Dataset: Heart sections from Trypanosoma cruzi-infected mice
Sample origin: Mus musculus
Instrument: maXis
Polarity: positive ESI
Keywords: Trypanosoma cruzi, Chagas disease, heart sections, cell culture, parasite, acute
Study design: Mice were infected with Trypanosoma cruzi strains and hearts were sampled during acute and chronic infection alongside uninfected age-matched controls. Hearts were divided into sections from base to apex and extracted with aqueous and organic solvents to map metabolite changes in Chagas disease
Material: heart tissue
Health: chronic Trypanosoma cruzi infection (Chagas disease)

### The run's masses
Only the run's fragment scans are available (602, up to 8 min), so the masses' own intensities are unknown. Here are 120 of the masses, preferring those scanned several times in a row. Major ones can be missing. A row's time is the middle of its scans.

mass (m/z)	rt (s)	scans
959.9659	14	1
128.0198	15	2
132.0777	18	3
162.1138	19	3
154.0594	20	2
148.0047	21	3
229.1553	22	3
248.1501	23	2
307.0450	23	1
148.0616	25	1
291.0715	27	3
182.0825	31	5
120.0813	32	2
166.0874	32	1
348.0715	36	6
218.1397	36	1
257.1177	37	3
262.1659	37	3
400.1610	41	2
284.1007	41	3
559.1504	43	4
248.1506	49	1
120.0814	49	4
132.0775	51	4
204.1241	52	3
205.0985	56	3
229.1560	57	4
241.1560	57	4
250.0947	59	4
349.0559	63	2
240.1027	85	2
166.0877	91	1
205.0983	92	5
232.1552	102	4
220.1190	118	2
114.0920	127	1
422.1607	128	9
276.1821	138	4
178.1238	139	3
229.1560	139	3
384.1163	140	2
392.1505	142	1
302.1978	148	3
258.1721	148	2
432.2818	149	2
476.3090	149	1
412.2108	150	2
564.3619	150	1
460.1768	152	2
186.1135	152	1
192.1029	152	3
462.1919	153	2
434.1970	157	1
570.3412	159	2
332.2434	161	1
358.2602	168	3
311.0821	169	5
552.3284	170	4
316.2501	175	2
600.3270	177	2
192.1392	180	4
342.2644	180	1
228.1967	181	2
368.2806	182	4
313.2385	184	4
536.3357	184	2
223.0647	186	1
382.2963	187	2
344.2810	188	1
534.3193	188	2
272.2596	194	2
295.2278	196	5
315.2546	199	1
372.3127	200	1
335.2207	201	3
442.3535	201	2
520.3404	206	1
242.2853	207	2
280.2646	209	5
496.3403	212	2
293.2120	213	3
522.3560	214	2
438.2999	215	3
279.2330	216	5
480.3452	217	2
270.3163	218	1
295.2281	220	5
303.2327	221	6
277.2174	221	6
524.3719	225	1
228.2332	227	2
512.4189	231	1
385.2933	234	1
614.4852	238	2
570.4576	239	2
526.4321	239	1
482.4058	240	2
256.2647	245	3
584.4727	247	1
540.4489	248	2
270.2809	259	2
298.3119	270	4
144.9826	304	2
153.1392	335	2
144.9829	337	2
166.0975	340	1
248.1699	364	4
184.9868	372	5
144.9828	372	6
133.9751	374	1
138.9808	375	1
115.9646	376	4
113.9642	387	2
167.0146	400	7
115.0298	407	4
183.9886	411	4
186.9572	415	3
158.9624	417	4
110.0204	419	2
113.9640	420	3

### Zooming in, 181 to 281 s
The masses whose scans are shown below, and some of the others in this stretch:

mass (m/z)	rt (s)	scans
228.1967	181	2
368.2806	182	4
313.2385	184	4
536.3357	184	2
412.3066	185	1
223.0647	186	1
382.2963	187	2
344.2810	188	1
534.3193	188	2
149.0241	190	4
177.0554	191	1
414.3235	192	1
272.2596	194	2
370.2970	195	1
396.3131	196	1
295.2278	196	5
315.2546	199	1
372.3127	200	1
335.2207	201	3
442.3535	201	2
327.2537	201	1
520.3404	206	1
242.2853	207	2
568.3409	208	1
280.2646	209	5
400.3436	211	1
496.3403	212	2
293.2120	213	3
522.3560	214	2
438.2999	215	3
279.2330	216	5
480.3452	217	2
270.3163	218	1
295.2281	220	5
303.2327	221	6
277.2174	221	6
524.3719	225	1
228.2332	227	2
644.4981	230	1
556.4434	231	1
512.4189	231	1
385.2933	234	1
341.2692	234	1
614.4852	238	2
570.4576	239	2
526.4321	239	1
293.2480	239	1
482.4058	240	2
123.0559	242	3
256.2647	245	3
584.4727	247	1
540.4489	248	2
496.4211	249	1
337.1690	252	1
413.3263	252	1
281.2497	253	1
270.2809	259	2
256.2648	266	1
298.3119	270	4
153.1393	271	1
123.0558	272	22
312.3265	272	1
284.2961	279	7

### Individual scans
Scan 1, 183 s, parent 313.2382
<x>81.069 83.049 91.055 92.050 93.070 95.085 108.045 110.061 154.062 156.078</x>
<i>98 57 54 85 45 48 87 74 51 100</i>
Ion C18H33O4+, likely [M+H]+ of C18H32O4; structure open. (p = 0.70).
Assigned peaks: 81.069: C6H9+; 83.049: C5H7O+; 91.055: C7H7+; 93.070: C7H9+; 95.085: C7H11+

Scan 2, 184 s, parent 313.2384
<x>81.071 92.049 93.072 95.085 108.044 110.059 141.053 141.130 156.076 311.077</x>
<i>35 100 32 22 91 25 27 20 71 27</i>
Ion formula probably C18H33O4+. A better scan would help confirm this. Much of the strong signal is not assigned to this ion.

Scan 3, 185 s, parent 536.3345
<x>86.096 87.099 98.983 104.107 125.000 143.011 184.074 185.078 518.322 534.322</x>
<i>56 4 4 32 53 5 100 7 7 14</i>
Ion C26H51NO8P+, likely [M+H]+ of C26H50NO8P; structure open. (p = 0.99). Likely class: Glycerophospholipids.
Assigned peaks: 86.096: C5H12N+; 104.107: C5H14NO+; 125.000: C2H6O4P+; 143.011: C2H8O5P+; 518.322: C26H49NO7P+ (H2O lost)

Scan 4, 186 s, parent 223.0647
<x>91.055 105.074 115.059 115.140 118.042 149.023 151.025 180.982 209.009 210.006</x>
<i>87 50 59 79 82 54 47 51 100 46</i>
Ion formula probably C9H19S3+. A better scan would help confirm this. Much of the strong signal is not assigned to this ion.

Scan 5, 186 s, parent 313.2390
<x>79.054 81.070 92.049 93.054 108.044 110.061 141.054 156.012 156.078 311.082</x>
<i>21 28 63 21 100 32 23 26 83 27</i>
Ion formula C18H33O4+; adduct and structure open. A better scan would help confirm this. Much of the strong signal is not assigned to this ion.

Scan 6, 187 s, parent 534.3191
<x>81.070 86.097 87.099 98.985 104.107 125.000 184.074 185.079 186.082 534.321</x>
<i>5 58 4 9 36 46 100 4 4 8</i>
Probably PC 18:2, C26H48NO8P, as [M+H]+. (p = 0.70).
Assigned peaks: 81.070: C6H9+; 86.097: C5H12N+; 98.985: H4O4P+; 104.107: C5H14NO+; 125.000: C2H6O4P+; 534.321: C26H49NO8P+ (precursor)

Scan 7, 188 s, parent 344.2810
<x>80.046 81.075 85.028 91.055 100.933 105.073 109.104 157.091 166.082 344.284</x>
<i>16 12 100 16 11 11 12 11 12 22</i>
Ion formula probably C19H38NO4+. (p = 0.84). Likely class: Fatty Acyls.
Assigned peaks: 85.028: C4H5O2+; 91.055: C7H7+; 344.284: C19H38NO4+ (precursor)

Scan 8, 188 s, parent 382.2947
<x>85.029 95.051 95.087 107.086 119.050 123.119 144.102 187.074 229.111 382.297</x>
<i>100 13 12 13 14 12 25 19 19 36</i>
Ion formula C22H40NO4+; adduct and structure open. A better scan would help confirm this. (p = 0.94).
Assigned peaks: 85.029: C4H5O2+; 95.051: C6H7O+; 95.087: C7H11+; 107.086: C8H11+; 119.050: C8H7O+; 123.119: C9H15+; 144.102: C7H14NO2+; 187.074: C12H11O2+; 382.297: C22H40NO4+ (precursor)

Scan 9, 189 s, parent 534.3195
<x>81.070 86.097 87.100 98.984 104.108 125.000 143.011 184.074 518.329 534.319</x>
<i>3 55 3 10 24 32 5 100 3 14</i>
Tentatively the lipid PC 18:2 (C26H48NO8P, [M+H]+). (p = 0.69).
Assigned peaks: 86.097: C5H12N+; 98.984: H4O4P+; 104.108: C5H14NO+; 125.000: C2H6O4P+; 143.011: C2H8O5P+; 534.319: C26H49NO8P+ (precursor)

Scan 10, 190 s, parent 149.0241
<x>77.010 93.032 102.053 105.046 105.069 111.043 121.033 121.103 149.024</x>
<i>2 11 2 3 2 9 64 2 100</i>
Ion formula C8H5O3+; adduct and structure open. A better scan would help confirm this.

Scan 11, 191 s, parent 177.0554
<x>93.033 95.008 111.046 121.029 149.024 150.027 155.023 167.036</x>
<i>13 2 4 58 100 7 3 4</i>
Tentatively Monoethyl phthalate, CCOC(=O)c1ccccc1C(=O)O (C10H10O4, [M+H-H2O]+). (p = 0.59). Likely class: Benzene and substituted derivatives.
Assigned peaks: 93.033: C6H5O+ (C4H4O2 lost); 121.029: C7H5O2+ (C3H4O lost); 149.024: C8H5O3+ (C2H4 lost)
Chance of each structure for C10H10O4 [M+H-H2O]+: Monoethyl phthalate, CCOC(=O)c1ccccc1C(=O)O (0.59); other (0.41)

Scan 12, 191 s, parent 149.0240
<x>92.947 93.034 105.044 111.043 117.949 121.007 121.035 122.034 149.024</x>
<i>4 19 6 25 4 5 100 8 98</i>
Ion formula C8H5O3+; adduct and structure open. A better scan would help confirm this.

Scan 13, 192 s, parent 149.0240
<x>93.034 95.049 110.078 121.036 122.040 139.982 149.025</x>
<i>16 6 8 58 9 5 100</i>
Ion formula probably C8H5O3+.

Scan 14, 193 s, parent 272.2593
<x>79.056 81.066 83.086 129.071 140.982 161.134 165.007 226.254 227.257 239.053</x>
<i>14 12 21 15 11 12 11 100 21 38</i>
Ion C16H34NO2+, likely [M+H]+ of C16H33NO2; structure open.

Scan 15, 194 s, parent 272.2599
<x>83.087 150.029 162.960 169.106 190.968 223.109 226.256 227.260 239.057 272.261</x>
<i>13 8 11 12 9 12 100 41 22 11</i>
Ion C16H34NO2+, likely [M+H]+ of C16H33NO2; structure open. (p = 0.75). Likely class: Carboxylic acids and derivatives.
Assigned peaks: 83.087: C6H11+; 226.256: C15H32N+ (CH2O2 lost); 272.261: C16H34NO2+ (precursor)

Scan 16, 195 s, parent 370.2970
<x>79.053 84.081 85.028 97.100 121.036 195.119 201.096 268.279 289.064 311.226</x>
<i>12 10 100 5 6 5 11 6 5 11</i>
Ion formula C21H40NO4+; adduct and structure open. (p = 0.97).
Assigned peaks: 79.053: C6H7+; 84.081: C5H10N+; 85.028: C4H5O2+; 97.100: C7H13+; 195.119: C15H15+; 311.226: C18H31O4+ (C3H9N lost)

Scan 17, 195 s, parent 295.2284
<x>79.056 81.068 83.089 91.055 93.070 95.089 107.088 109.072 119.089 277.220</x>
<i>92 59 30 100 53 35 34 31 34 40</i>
Ion formula C18H31O3+; adduct and structure open. Much of the strong signal is not assigned to this ion.

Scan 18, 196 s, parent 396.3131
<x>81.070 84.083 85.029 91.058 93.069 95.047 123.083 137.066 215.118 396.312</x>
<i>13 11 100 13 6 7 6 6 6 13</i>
Ion formula probably C23H42NO4+. (p = 0.80).
Assigned peaks: 81.070: C6H9+; 85.029: C4H5O2+; 93.069: C7H9+; 123.083: C8H11O+; 396.312: C23H42NO4+ (precursor)

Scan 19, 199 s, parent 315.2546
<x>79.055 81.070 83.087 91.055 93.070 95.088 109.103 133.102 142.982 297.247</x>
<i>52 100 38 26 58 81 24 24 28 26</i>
Ion formula C18H35O4+; adduct and structure open. (p = 0.98).
Assigned peaks: 79.055: C6H7+; 81.070: C6H9+; 83.087: C6H11+; 91.055: C7H7+; 93.070: C7H9+; 133.102: C10H13+

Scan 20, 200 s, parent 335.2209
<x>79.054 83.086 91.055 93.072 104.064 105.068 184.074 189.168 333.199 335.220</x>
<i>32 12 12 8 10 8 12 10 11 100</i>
By mass alone: 91.055 C7H7+, 83.086 C6H11+.

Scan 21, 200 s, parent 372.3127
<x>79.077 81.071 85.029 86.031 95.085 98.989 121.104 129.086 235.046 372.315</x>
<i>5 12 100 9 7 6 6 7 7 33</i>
Ion formula C21H42NO4+; adduct and structure open. (p = 0.94). Likely class: Fatty Acyls.
Assigned peaks: 81.071: C6H9+; 85.029: C4H5O2+; 95.085: C7H11+; 372.315: C21H42NO4+ (precursor)

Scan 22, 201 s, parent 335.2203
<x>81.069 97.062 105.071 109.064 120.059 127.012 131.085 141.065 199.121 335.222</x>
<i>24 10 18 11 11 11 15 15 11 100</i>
Ion formula C20H31O4+; adduct and structure open. A better scan would help confirm this.

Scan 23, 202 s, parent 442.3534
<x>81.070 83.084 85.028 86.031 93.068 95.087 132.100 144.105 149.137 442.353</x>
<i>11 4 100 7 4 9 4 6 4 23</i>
Ion formula probably C25H48NO5+. (p = 0.80).
Assigned peaks: 81.070: C6H9+; 85.028: C4H5O2+; 95.087: C7H11+; 442.353: C25H48NO5+ (precursor)

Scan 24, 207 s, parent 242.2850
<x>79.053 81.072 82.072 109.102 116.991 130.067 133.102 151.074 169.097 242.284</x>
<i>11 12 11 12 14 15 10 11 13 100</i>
Ion formula C16H36N+; adduct and structure open. A better scan would help confirm this.

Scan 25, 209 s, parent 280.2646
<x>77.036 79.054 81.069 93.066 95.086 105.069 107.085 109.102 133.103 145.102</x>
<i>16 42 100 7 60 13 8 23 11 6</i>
Ion formula probably C18H34NO+. (p = 0.80).
Assigned peaks: 79.054: C6H7+; 81.069: C6H9+; 95.086: C7H11+; 105.069: C8H9+; 107.085: C8H11+; 109.102: C8H13+; 133.103: C10H13+; 145.102: C11H13+

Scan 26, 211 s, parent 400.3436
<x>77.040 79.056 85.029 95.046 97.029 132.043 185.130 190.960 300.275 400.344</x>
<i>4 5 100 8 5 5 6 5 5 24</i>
Ion formula C23H46NO4+; adduct and structure open. (p = 0.96). Likely class: Fatty Acyls.
Assigned peaks: 77.040: C6H5+; 79.056: C6H7+; 85.029: C4H5O2+; 97.029: C5H5O2+; 400.344: C23H46NO4+ (precursor)

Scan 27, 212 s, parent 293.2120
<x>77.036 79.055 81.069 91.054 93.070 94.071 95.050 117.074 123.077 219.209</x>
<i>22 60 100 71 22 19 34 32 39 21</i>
Ion formula C18H29O3+; adduct and structure open. Much of the strong signal is not assigned to this ion.

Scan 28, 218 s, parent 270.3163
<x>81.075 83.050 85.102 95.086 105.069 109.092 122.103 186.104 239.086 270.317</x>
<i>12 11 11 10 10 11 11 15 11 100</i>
Ion formula C18H40N+; adduct and structure open. A better scan would help confirm this.

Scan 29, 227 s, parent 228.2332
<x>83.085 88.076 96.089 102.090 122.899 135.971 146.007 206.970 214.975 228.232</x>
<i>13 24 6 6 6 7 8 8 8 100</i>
Ion C14H30NO+, likely [M+H]+ of C14H29NO; structure open.

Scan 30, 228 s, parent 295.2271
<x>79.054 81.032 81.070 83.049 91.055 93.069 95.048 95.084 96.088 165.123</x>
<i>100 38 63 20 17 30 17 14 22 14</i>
Ion formula probably C18H31O3+. (p = 0.84).
Assigned peaks: 79.054: C6H7+; 81.070: C6H9+; 83.049: C5H7O+; 91.055: C7H7+; 93.069: C7H9+; 95.048: C6H7O+; 95.084: C7H11+

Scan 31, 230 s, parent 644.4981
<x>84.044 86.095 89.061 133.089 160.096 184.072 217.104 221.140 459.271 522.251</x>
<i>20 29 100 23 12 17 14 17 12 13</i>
Ion formula probably C32H70NO11+. (p = 0.58).
Assigned peaks: 89.061: C4H9O2+; 160.096: C7H14NO3+; 217.104: C17H13+; 221.140: C10H21O5+

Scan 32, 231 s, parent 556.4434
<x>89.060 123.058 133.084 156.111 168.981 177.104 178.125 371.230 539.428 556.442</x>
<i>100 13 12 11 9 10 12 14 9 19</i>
Ion C28H62NO9+, likely [M+NH4]+ of C28H58O9; structure open. A better scan would help confirm this. (p = 0.82).
Assigned peaks: 89.060: C4H9O2+; 133.084: C6H13O3+; 178.125: C11H16NO+; 371.230: C16H35O9+; 556.442: C28H62NO9+ (precursor)
Chance of each structure for C28H58O9 [M+NH4]+: Octaethylene glycol monododecyl ether, CCCCCCCCCCCCOCCOCCOCCOCCOCCOCCOCCOCCO (0.37); CCCCCCOCCOCCOCCOCCOCCOCCOCCOCCOCCCCCC (0.04); CC(C)CC(C)CC(CC(C)C)OCCOCCOCCOCCOCCOCCOCCOCCO (0.03); other (0.56)

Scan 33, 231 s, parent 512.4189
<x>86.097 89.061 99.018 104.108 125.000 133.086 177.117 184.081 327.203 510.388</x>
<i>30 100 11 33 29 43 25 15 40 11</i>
By mass alone: 104.108 C5H14NO+, 99.018 C3H3N2O2+, 89.061 C4H9O2+, 86.097 C5H12N+.

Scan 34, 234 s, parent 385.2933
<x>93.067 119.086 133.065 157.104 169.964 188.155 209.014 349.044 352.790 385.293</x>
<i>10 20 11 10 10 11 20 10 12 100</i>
By mass alone: 119.086 C9H11+.

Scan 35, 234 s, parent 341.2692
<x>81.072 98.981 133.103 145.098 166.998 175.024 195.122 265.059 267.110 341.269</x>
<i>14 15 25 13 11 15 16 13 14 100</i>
Ion formula probably C20H37O4+. This ion alone may not settle the call. Much of the strong signal is not assigned to this ion.

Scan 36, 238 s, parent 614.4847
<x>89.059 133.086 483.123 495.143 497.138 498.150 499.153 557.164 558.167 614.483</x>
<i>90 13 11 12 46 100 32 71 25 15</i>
By mass alone: 89.059 C4H9O2+.

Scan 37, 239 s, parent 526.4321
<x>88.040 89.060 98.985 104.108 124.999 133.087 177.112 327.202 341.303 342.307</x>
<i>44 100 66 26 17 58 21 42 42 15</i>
Ion formula probably C27H60NO8+. A better scan would help confirm this. (p = 0.75).
Assigned peaks: 327.202: C14H31O8+

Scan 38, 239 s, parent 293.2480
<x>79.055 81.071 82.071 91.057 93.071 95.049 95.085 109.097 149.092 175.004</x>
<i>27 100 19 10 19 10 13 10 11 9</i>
Ion C19H33O2+, likely [M+H]+ of C19H32O2; structure open. (p = 0.83).
Assigned peaks: 79.055: C6H7+; 81.071: C6H9+; 93.071: C7H9+; 95.049: C6H7O+; 95.085: C7H11+

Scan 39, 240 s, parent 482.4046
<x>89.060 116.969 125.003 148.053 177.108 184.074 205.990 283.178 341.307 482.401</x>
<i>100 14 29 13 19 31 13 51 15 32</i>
By mass alone: 89.060 C4H9O2+.

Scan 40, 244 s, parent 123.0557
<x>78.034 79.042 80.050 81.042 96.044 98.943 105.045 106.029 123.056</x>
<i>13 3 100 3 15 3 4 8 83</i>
Likely Nicotinamide, NC(=O)c1cccnc1 (C6H6N2O, [M+H]+). (p = 0.90). Likely class: Pyridines and derivatives.
Assigned peaks: 78.034: C5H4N+ (CH3NO lost); 80.050: C5H6N+ (HNCO lost); 96.044: C5H6NO+ (HCN lost); 106.029: C6H4NO+ (NH3 lost); 123.056: C6H7N2O+ (precursor)
Chance of each structure for C6H6N2O [M+H]+: Nicotinamide, NC(=O)c1cccnc1 (0.90); other (0.10)

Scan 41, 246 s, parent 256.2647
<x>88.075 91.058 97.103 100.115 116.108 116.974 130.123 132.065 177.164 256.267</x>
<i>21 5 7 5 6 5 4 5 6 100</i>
Ion C16H34NO+, likely [M+H]+ of C16H33NO; structure open.

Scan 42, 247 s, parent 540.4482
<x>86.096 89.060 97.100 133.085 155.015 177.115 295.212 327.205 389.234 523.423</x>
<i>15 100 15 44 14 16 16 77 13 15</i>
Ion formula probably C28H62NO8+. (p = 0.56).
Assigned peaks: 97.100: C7H13+; 295.212: C14H31O6+; 327.205: C14H31O8+; 523.423: C28H59O8+ (NH3 lost)
Chance of each structure for C28H58O8 [M+NH4]+: CCCCCCCCCCCCCCOCCOCCOCCOCCOCCOCCOCCO (0.39); other (0.61)

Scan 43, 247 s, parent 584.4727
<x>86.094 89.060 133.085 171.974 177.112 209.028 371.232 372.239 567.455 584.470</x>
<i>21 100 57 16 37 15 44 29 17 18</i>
Ion formula probably C30H66NO9+. A better scan would help confirm this.

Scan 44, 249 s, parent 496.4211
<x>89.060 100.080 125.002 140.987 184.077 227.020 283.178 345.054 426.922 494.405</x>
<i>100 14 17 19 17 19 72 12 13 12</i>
Ion formula probably C26H58NO7+.

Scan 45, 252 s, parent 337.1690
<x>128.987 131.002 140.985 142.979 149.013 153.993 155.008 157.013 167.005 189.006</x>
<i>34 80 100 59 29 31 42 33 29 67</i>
Likely metal adduct ion. A better scan would help confirm this. (p = 0.59)

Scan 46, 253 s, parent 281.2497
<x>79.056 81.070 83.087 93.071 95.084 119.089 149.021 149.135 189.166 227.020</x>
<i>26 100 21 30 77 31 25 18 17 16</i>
Ion formula C18H33O2+; adduct and structure open. Much of the strong signal is not assigned to this ion.

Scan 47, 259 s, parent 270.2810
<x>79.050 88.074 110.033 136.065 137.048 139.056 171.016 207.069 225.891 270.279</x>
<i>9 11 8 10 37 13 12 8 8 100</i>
Ion formula probably C17H36NO+. A better scan would help confirm this.

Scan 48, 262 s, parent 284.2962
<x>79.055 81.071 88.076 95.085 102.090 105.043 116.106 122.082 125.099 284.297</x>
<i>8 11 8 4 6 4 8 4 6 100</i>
Ion formula probably C18H38NO+.

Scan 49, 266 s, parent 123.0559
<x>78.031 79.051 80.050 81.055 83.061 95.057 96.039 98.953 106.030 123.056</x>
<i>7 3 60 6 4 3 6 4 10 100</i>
Likely Nicotinamide, NC(=O)c1cccnc1 (C6H6N2O, [M+H]+). A better scan would help confirm this. (p = 0.88).
Assigned peaks: 80.050: C5H6N+ (HNCO lost); 106.030: C6H4NO+ (NH3 lost); 123.056: C6H7N2O+ (precursor)
Chance of each structure for C6H6N2O [M+H]+: Nicotinamide, NC(=O)c1cccnc1 (0.88); other (0.12)

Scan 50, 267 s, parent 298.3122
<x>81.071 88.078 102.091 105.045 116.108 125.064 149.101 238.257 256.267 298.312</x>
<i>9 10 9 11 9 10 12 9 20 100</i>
Ion formula C19H40NO+; adduct and structure open. A better scan would help confirm this.

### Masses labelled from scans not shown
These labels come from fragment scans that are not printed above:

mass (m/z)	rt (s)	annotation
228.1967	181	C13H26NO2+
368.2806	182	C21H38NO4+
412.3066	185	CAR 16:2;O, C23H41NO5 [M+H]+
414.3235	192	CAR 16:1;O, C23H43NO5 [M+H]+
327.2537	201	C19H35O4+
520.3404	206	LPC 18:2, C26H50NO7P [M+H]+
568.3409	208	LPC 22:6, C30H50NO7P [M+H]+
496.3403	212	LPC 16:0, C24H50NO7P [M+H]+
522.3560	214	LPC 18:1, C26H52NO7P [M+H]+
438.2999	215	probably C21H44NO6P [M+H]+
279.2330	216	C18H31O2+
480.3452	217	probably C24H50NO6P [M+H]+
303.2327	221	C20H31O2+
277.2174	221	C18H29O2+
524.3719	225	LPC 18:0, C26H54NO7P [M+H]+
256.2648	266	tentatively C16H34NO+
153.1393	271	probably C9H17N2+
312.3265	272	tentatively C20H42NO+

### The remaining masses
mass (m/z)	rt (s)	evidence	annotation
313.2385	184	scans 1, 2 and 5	probably C18H32O4 [M+H]+
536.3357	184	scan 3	probably C26H50NO8P [M+H]+
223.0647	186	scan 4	tentatively C9H19S3+ (the spectrum may be mixed)
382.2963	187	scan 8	probably C22H40NO4+
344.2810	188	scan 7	tentatively C19H38NO4+
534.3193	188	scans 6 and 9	likely PC 18:2, C26H48NO8P [M+H]+
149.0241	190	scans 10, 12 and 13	probably C8H5O3+
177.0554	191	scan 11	tentatively Monoethyl phthalate, C10H10O4 [M+H-H2O]+, usually a lab contaminant
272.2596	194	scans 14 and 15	probably C16H33NO2 [M+H]+
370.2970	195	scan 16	C21H40NO4+
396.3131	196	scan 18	tentatively C23H42NO4+
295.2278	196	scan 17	probably C18H31O3+ (the spectrum may be mixed)
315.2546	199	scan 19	C18H35O4+
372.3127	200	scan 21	C21H42NO4+
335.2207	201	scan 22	probably C20H31O4+
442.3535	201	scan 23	tentatively C25H48NO5+
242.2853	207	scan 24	probably C16H36N+
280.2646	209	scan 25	tentatively C18H34NO+
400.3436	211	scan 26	C23H46NO4+
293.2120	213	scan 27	probably C18H29O3+ (the spectrum may be mixed)
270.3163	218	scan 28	probably C18H40N+
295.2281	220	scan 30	tentatively C18H31O3+
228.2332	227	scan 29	probably C14H29NO [M+H]+
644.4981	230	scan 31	tentatively C32H70NO11+
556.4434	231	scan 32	probably C28H58O9 [M+NH4]+
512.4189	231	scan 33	unassigned
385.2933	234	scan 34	unassigned
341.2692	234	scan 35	tentatively C20H37O4+ (the spectrum may be mixed)
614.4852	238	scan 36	unassigned
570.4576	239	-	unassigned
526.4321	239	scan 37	tentatively C27H60NO8+
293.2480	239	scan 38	probably C19H32O2 [M+H]+
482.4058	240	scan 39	unassigned
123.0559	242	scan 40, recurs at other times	likely Nicotinamide, C6H6N2O [M+H]+ (perhaps background, or a peak's tail)
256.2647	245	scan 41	probably C16H33NO [M+H]+
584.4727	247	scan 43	tentatively C30H66NO9+
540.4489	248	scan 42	tentatively C28H62NO8+
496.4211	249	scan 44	tentatively C26H58NO7+
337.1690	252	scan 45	probably a metal adduct ion
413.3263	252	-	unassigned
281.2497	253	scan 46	probably C18H33O2+ (the spectrum may be mixed)
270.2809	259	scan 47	tentatively C17H36NO+
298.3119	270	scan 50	probably C19H40NO+
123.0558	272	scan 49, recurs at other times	likely Nicotinamide, C6H6N2O [M+H]+ (perhaps background, or a peak's tail)
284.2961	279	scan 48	tentatively C18H38NO+